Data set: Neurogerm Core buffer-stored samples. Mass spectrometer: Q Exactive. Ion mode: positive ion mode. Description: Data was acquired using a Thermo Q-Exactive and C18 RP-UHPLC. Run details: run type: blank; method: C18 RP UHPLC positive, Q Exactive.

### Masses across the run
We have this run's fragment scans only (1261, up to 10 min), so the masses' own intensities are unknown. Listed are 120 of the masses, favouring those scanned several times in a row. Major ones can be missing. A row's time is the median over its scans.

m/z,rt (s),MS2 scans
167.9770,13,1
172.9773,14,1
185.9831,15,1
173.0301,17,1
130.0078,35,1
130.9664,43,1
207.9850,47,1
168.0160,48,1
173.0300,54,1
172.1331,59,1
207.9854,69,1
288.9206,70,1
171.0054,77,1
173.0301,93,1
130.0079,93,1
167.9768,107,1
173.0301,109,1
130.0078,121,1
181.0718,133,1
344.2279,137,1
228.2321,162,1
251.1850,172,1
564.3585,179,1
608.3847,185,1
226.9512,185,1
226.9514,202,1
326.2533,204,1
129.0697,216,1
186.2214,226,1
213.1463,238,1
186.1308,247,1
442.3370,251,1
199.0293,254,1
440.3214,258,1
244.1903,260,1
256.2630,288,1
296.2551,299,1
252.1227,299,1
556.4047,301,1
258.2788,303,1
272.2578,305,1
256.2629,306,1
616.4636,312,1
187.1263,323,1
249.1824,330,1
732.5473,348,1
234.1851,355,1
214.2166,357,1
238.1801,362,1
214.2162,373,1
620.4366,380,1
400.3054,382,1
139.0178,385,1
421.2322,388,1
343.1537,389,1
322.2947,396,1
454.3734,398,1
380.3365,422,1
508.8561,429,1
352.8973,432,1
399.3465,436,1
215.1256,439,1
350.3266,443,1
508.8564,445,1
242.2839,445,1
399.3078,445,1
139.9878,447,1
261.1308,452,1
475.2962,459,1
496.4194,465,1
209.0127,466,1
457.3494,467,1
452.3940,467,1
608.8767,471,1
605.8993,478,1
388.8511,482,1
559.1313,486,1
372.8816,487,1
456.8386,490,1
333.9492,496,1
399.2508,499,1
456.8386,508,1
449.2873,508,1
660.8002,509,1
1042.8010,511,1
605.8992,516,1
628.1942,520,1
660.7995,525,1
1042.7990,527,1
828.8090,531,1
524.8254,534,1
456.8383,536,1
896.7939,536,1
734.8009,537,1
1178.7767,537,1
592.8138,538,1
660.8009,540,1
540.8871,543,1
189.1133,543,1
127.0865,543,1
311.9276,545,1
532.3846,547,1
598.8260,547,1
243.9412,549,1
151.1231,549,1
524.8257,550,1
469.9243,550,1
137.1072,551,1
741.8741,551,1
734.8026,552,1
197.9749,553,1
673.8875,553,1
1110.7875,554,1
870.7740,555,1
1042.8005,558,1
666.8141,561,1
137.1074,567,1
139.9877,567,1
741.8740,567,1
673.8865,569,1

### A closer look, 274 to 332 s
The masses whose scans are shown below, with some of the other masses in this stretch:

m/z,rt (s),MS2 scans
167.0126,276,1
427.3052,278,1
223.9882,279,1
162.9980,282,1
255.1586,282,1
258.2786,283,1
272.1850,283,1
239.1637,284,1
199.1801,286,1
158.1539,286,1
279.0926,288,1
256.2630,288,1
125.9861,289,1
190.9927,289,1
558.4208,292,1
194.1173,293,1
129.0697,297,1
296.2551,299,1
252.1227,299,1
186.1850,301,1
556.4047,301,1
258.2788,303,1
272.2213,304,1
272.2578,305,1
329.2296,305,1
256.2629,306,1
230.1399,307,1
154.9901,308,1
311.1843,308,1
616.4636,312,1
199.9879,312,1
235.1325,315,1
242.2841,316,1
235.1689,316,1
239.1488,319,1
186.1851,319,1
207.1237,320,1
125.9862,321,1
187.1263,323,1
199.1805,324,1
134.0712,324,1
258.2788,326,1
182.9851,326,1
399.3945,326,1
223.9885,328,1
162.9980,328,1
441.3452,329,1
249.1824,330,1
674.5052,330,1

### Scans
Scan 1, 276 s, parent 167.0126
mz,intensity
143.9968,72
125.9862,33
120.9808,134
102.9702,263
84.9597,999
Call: Reads as inorganic or metal-containing ion.

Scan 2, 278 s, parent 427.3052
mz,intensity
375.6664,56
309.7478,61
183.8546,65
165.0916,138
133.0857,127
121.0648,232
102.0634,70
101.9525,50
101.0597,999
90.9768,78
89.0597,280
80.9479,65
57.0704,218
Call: Best ion formula, uncertain: C24H43O6+.
Possible structures for C24H42O6 [M+H]+ (probability):
- CC(C)(C)CC(C)(C)c1ccc(OCCOCCOCCOCCOCCO)cc1 (44%)
- other (56%)
Peaks:
- 57.0704: C4H9+
- 101.0597: C5H9O2+
- 121.0648: C8H9O+
- 165.0916: C10H13O2+

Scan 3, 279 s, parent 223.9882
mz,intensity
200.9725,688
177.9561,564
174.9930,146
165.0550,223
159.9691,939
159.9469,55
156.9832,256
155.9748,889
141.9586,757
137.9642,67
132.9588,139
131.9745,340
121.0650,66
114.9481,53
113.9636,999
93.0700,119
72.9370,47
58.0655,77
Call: Reads as inorganic or metal-containing ion.

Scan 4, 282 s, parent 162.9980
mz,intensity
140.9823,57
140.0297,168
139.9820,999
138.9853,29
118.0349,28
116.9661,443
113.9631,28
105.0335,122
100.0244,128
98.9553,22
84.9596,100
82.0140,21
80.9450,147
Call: Reads as inorganic or metal-containing ion.

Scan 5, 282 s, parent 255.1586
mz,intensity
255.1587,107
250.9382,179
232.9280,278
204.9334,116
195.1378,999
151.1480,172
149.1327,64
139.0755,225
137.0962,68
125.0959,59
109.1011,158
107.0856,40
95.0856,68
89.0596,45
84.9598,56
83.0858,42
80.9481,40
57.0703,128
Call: Ion C14H23O4+, likely [M+H]+ of C14H22O4; structure open.
Peaks:
- 57.0703: C4H9+ (C10H14O4 lost)
- 83.0858: C6H11+ (C8H12O4 lost)
- 95.0856: C7H11+ (C7H12O4 lost)
- 107.0856: C8H11+ (C6H12O4 lost)
- 109.1011: C8H13+ (C6H10O4 lost)
- 125.0959: C8H13O+ (C6H10O3 lost)
- 137.0962: C9H13O+ (C5H10O3 lost)
- 139.0755: C8H11O2+ (C6H12O2 lost)
- 149.1327: C11H17+ (C3H6O4 lost)
- 151.1480: C11H19+ (C3H4O4 lost)
- 195.1378: C12H19O2+ (C2H4O2 lost)
- 255.1587: C14H23O4+ precursor

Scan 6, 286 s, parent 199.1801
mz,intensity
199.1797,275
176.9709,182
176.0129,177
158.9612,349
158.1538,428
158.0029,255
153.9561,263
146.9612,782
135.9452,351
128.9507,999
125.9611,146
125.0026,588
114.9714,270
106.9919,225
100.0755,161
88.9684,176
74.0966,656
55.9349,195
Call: Best ion formula, uncertain: C11H23N2O+. Another ion of the same compound would help confirm this. Much of the strong signal is not assigned to this ion.

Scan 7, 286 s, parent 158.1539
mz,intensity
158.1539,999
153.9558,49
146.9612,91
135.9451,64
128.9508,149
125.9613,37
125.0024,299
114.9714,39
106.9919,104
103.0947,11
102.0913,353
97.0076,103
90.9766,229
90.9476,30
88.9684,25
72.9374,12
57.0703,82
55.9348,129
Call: Ion C9H20NO+, likely [M+H]+ of C9H19NO; structure open.

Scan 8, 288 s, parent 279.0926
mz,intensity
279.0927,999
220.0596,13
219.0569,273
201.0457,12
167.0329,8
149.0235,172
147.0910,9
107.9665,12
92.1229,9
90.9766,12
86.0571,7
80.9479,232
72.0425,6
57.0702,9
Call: Composition C18H16OP+; not identified further.

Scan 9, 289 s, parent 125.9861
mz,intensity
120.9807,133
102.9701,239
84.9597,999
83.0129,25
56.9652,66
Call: Likely calcium adduct ion: CaC3H4NO2+.

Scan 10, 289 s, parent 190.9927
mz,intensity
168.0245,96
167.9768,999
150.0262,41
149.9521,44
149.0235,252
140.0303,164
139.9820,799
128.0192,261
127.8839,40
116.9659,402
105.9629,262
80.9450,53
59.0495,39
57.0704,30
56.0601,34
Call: Reads as inorganic or metal-containing ion.

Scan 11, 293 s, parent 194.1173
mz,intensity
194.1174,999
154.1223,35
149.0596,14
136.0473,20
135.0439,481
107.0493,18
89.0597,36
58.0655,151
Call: Tentatively (4-carboxyphenyl)methyl-trimethylazanium, C[N+](C)(C)Cc1ccc(C(=O)O)cc1 (C11H16NO2, [M]+).
Possible structures for C11H16NO2 [M]+ (probability):
- (4-carboxyphenyl)methyl-trimethylazanium, C[N+](C)(C)Cc1ccc(C(=O)O)cc1 (57%)
- (3-carboxyphenyl)methyl-trimethylazanium, C[N+](C)(C)Cc1cccc(C(=O)O)c1 (6%)
- other (37%)
Peaks:
- 58.0655: C3H8N+ (C8H8O2 lost)
- 135.0439: C8H7O2+ (C3H9N lost)
- 194.1174: C11H16NO2+ precursor

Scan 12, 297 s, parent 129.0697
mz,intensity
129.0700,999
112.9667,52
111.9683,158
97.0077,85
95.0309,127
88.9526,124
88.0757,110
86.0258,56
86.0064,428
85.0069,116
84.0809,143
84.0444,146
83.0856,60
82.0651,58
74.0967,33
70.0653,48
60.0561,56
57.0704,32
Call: Formula: undetermined. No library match.

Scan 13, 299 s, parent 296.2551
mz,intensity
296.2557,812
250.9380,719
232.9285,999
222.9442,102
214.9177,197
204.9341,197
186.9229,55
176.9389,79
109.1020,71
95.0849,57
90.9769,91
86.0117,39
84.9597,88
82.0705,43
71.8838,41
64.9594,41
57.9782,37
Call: Reads as inorganic or metal-containing ion.

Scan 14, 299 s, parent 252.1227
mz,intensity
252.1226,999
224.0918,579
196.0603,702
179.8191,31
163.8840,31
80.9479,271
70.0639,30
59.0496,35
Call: Likely CCOC(=O)c1cc(C(=O)OCC)c(C)nc1C (C13H17NO4, [M+H]+).
Possible structures for C13H17NO4 [M+H]+ (probability):
- CCOC(=O)c1cc(C(=O)OCC)c(C)nc1C (73%)
- other (27%)
Peaks:
- 59.0496: C3H7O+ (C10H11NO3 lost)
- 196.0603: C9H10NO4+ (C4H8 lost)
- 224.0918: C11H14NO4+ (C2H4 lost)
- 252.1226: C13H18NO4+ precursor

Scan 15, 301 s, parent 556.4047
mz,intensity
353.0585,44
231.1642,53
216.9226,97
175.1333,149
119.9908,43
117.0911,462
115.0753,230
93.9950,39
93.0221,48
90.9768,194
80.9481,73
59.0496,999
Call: Ion C27H58NO10+, likely [M+NH4]+ of C27H54O10; structure open. Likely class: Organooxygen compounds. A better scan would help confirm this.
Possible structures for C27H54O10 [M+NH4]+ (probability):
- CC(O)COC(C)COC(C)COC(C)COC(C)COC(C)COC(C)COC(C)COCC1CO1 (in silico) (10%)
- CC(CO)OCC(C)OCC(C)OCC(C)OCC(C)OCC(C)OCC(C)OCC(C)OCC1CO1 (in silico) (3%)
- other (87%)
Peaks:
- 59.0496: C3H7O+
- 115.0753: C6H11O2+
- 117.0911: C6H13O2+
- 175.1333: C9H19O3+

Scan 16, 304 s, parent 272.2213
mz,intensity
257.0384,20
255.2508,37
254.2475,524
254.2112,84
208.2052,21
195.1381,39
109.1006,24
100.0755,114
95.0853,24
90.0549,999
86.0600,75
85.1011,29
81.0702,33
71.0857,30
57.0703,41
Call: Tentatively the lipid FA 12:0 amide of alanine (C15H29NO3, [M+H]+).
Peaks:
- 57.0703: C4H9+
- 86.0600: C4H8NO+ (C11H22O2 lost)
- 90.0549: C3H8NO2+ (C12H22O lost)
- 100.0755: C5H10NO+ (C10H20O2 lost)
- 254.2112: C15H28NO2+ (H2O lost)

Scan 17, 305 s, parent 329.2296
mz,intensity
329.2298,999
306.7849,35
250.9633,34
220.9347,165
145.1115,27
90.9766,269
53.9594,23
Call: Composition C16H34NaO5+; not identified further. Another ion of the same compound would help confirm this.

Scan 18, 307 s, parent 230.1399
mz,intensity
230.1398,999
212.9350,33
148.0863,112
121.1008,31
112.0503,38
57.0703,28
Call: Ion C12H16N5+, likely [M+H]+ of C12H15N5; structure open. A better scan would help confirm this.
Possible structures for C12H15N5 [M+H]+ (probability):
- Cc1cc(Nc2cc(C)nc(C)n2)nc(C)n1 (29%)
- other (71%)
Peaks:
- 57.0703: C4H9+ (C8H7N5 lost)
- 121.1008: C9H13+ (C3H3N5 lost)
- 148.0863: C8H10N3+ (C4H6N2 lost)
- 230.1398: C12H16N5+ precursor

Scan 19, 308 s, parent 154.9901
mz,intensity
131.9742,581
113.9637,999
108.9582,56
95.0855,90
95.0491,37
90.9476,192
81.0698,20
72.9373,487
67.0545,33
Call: Reads as inorganic or metal-containing ion.

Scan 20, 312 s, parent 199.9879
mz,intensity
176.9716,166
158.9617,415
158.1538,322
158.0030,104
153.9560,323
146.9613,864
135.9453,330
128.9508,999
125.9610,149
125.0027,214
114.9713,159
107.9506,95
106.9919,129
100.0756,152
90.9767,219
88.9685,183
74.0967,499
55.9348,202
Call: Likely iron adduct ion: FeC5H8N2O3+.

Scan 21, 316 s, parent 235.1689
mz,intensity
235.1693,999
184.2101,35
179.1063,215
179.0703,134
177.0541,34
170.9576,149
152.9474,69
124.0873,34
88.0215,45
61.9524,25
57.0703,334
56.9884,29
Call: [M+H]+ of C15H22O2; a weak lead is 3,5-Ditert-butyl-4-hydroxybenzaldehyde, CC(C)(C)c1cc(C=O)cc(C(C)(C)C)c1O or something close to it. A better scan would help confirm this.
Possible structures for C15H22O2 [M+H]+ (probability):
- 3,5-Ditert-butyl-4-hydroxybenzaldehyde, CC(C)(C)c1cc(C=O)cc(C(C)(C)C)c1O (31%)
- 3,5-Di-tert-butylsalicylaldehyde, CC(C)(C)c1cc(C=O)c(O)c(C(C)(C)C)c1 (19%)
- (2-tert-butyl-4-methylphenyl) 2-methylpropanoate, Cc1ccc(OC(=O)C(C)C)c(C(C)(C)C)c1 (3%)
- other (47%)
Peaks:
- 57.0703: C4H9+ (C11H14O2 lost)
- 179.1063: C11H15O2+ (C4H8 lost)
- 235.1693: C15H23O2+ precursor

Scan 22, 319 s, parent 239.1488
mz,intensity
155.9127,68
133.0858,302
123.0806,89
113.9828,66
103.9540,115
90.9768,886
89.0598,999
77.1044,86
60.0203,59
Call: Tentatively pentaethylene glycol, OCCOCCOCCOCCOCCO (C10H22O6, [M+H]+). Likely class: Organooxygen compounds.
Possible structures for C10H22O6 [M+H]+ (probability):
- pentaethylene glycol, OCCOCCOCCOCCOCCO (59%)
- other (41%)
Peaks:
- 89.0598: C4H9O2+ (C6H14O4 lost)
- 123.0806: C8H11O+
- 133.0858: C6H13O3+ (C4H10O3 lost)

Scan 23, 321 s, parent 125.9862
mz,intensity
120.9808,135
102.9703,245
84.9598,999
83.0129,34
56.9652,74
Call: Likely calcium adduct ion: CaC3H4NO2+.

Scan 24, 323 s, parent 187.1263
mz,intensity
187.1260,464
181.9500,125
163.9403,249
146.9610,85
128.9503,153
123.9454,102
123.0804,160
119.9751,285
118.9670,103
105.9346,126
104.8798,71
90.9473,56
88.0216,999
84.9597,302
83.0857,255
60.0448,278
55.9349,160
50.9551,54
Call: Best ion formula, uncertain: C9H19N2S+. The call may need more than this one scan.

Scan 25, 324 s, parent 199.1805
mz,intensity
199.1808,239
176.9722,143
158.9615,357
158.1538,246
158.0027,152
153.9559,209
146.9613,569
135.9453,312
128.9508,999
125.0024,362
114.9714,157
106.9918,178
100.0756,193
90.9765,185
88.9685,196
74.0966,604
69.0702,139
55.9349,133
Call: Best ion formula, uncertain: C11H23N2O+. Another ion of the same compound would help confirm this. Much of the strong signal is not assigned to this ion.

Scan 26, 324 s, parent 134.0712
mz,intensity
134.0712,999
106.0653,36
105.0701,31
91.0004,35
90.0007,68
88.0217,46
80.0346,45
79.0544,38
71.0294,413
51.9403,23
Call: Best ion formula, uncertain: C7H8N3+.

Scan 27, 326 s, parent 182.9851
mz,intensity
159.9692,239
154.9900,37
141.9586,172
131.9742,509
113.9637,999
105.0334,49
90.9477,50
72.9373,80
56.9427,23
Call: Reads as inorganic or metal-containing ion.

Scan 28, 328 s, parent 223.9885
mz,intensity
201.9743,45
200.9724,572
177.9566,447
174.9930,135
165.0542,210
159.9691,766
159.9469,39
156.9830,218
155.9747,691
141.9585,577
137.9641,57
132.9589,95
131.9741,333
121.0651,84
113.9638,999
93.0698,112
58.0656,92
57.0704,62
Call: Reads as inorganic or metal-containing ion.

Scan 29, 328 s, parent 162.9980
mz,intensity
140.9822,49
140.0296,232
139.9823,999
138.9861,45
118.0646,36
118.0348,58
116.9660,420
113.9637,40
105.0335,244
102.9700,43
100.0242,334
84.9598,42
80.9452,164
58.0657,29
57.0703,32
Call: Reads as inorganic or metal-containing ion. A better scan would help confirm this.

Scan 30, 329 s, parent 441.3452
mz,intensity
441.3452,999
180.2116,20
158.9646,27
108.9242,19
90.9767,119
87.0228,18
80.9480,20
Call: Composition C26H46N2NaO2+; not identified further. Another ion of the same compound would help confirm this.

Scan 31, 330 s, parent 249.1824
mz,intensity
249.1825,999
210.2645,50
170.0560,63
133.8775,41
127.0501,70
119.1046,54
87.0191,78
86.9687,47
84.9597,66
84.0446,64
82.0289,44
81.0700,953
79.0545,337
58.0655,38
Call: Ion C14H26NaO2+, likely [M+Na]+ of C14H26O2; structure open. Likely class: Fatty Acyls. Another ion of the same compound would help confirm this.
Peaks:
- 79.0545: C6H7+
- 81.0700: C6H9+ (C8H17NaO2 lost)
- 249.1825: C14H26NaO2+ precursor

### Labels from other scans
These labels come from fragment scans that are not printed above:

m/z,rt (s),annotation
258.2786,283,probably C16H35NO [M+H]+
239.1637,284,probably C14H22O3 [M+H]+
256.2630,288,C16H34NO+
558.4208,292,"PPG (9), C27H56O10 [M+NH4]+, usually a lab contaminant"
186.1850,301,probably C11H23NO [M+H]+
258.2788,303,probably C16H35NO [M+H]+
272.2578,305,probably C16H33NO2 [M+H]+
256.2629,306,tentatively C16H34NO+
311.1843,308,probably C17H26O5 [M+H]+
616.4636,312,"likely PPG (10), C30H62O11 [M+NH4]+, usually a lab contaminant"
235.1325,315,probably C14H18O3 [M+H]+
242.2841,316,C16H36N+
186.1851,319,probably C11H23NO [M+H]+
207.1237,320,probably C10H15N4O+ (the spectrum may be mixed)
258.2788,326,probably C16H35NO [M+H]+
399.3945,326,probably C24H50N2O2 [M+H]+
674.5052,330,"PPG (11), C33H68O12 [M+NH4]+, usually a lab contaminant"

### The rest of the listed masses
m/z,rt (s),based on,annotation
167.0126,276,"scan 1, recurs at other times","probably an inorganic or metal-containing ion (perhaps background, or a peak's tail)"
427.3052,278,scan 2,tentatively C24H43O6+
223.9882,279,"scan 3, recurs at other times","probably an inorganic or metal-containing ion (perhaps background, or a peak's tail)"
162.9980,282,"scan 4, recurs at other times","probably an inorganic or metal-containing ion (perhaps background, or a peak's tail)"
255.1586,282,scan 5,probably C14H22O4 [M+H]+
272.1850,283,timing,probably [M+NH4]+ of the molecule that gives 255.1586 (C14H22O4)
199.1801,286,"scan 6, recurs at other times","tentatively C11H23N2O+ (the spectrum may be mixed) (perhaps background, or a peak's tail)"
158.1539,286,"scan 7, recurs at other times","probably C9H19NO [M+H]+ (perhaps background, or a peak's tail)"
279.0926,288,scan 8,probably C18H16OP+
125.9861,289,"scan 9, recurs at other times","probably a calcium adduct ion (perhaps background, or a peak's tail)"
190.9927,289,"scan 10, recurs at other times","probably an inorganic or metal-containing ion (perhaps background, or a peak's tail)"
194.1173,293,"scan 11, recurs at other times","tentatively (4-carboxyphenyl)methyl-trimethylazanium, C11H16NO2 [M]+, usually a lab contaminant (perhaps background, or a peak's tail)"
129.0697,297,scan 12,unassigned
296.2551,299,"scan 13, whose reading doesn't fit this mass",unassigned
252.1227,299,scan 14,"likely CCOC(=O)c1cc(C(=O)OCC)c(C)nc1C, C13H17NO4 [M+H]+"
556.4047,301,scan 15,probably C27H54O10 [M+NH4]+
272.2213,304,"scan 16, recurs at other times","tentatively FA 12:0 amide of alanine, C15H29NO3 [M+H]+ (perhaps background, or a peak's tail)"
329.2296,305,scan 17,probably C16H34NaO5+
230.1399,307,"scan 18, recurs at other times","probably C12H15N5 [M+H]+ (perhaps background, or a peak's tail)"
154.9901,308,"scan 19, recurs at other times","probably an inorganic or metal-containing ion (perhaps background, or a peak's tail)"
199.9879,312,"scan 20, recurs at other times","probably an iron adduct ion (perhaps background, or a peak's tail)"
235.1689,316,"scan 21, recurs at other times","tentatively 3,5-Ditert-butyl-4-hydroxybenzaldehyde or an isomer, C15H22O2 [M+H]+, usually a lab contaminant (perhaps background, or a peak's tail)"
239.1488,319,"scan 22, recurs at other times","tentatively pentaethylene glycol, C10H22O6 [M+H]+, usually a lab contaminant (perhaps background, or a peak's tail)"
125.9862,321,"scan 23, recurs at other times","probably a calcium adduct ion (perhaps background, or a peak's tail)"
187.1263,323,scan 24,tentatively C9H19N2S+
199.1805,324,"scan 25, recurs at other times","tentatively C11H23N2O+ (the spectrum may be mixed) (perhaps background, or a peak's tail)"
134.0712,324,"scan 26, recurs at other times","tentatively C7H8N3+ (perhaps background, or a peak's tail)"
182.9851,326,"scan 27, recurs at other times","probably an inorganic or metal-containing ion (perhaps background, or a peak's tail)"
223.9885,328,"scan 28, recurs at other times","probably an inorganic or metal-containing ion (perhaps background, or a peak's tail)"
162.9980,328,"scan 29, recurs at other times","probably an inorganic or metal-containing ion (perhaps background, or a peak's tail)"
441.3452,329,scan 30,probably C26H46N2NaO2+
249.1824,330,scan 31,probably C14H26O2 [M+Na]+

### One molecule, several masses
- At 282 s, 2 masses probably come from one molecule, C14H22O4: 255.1586 [M+H]+ and 272.1850 [M+NH4]+.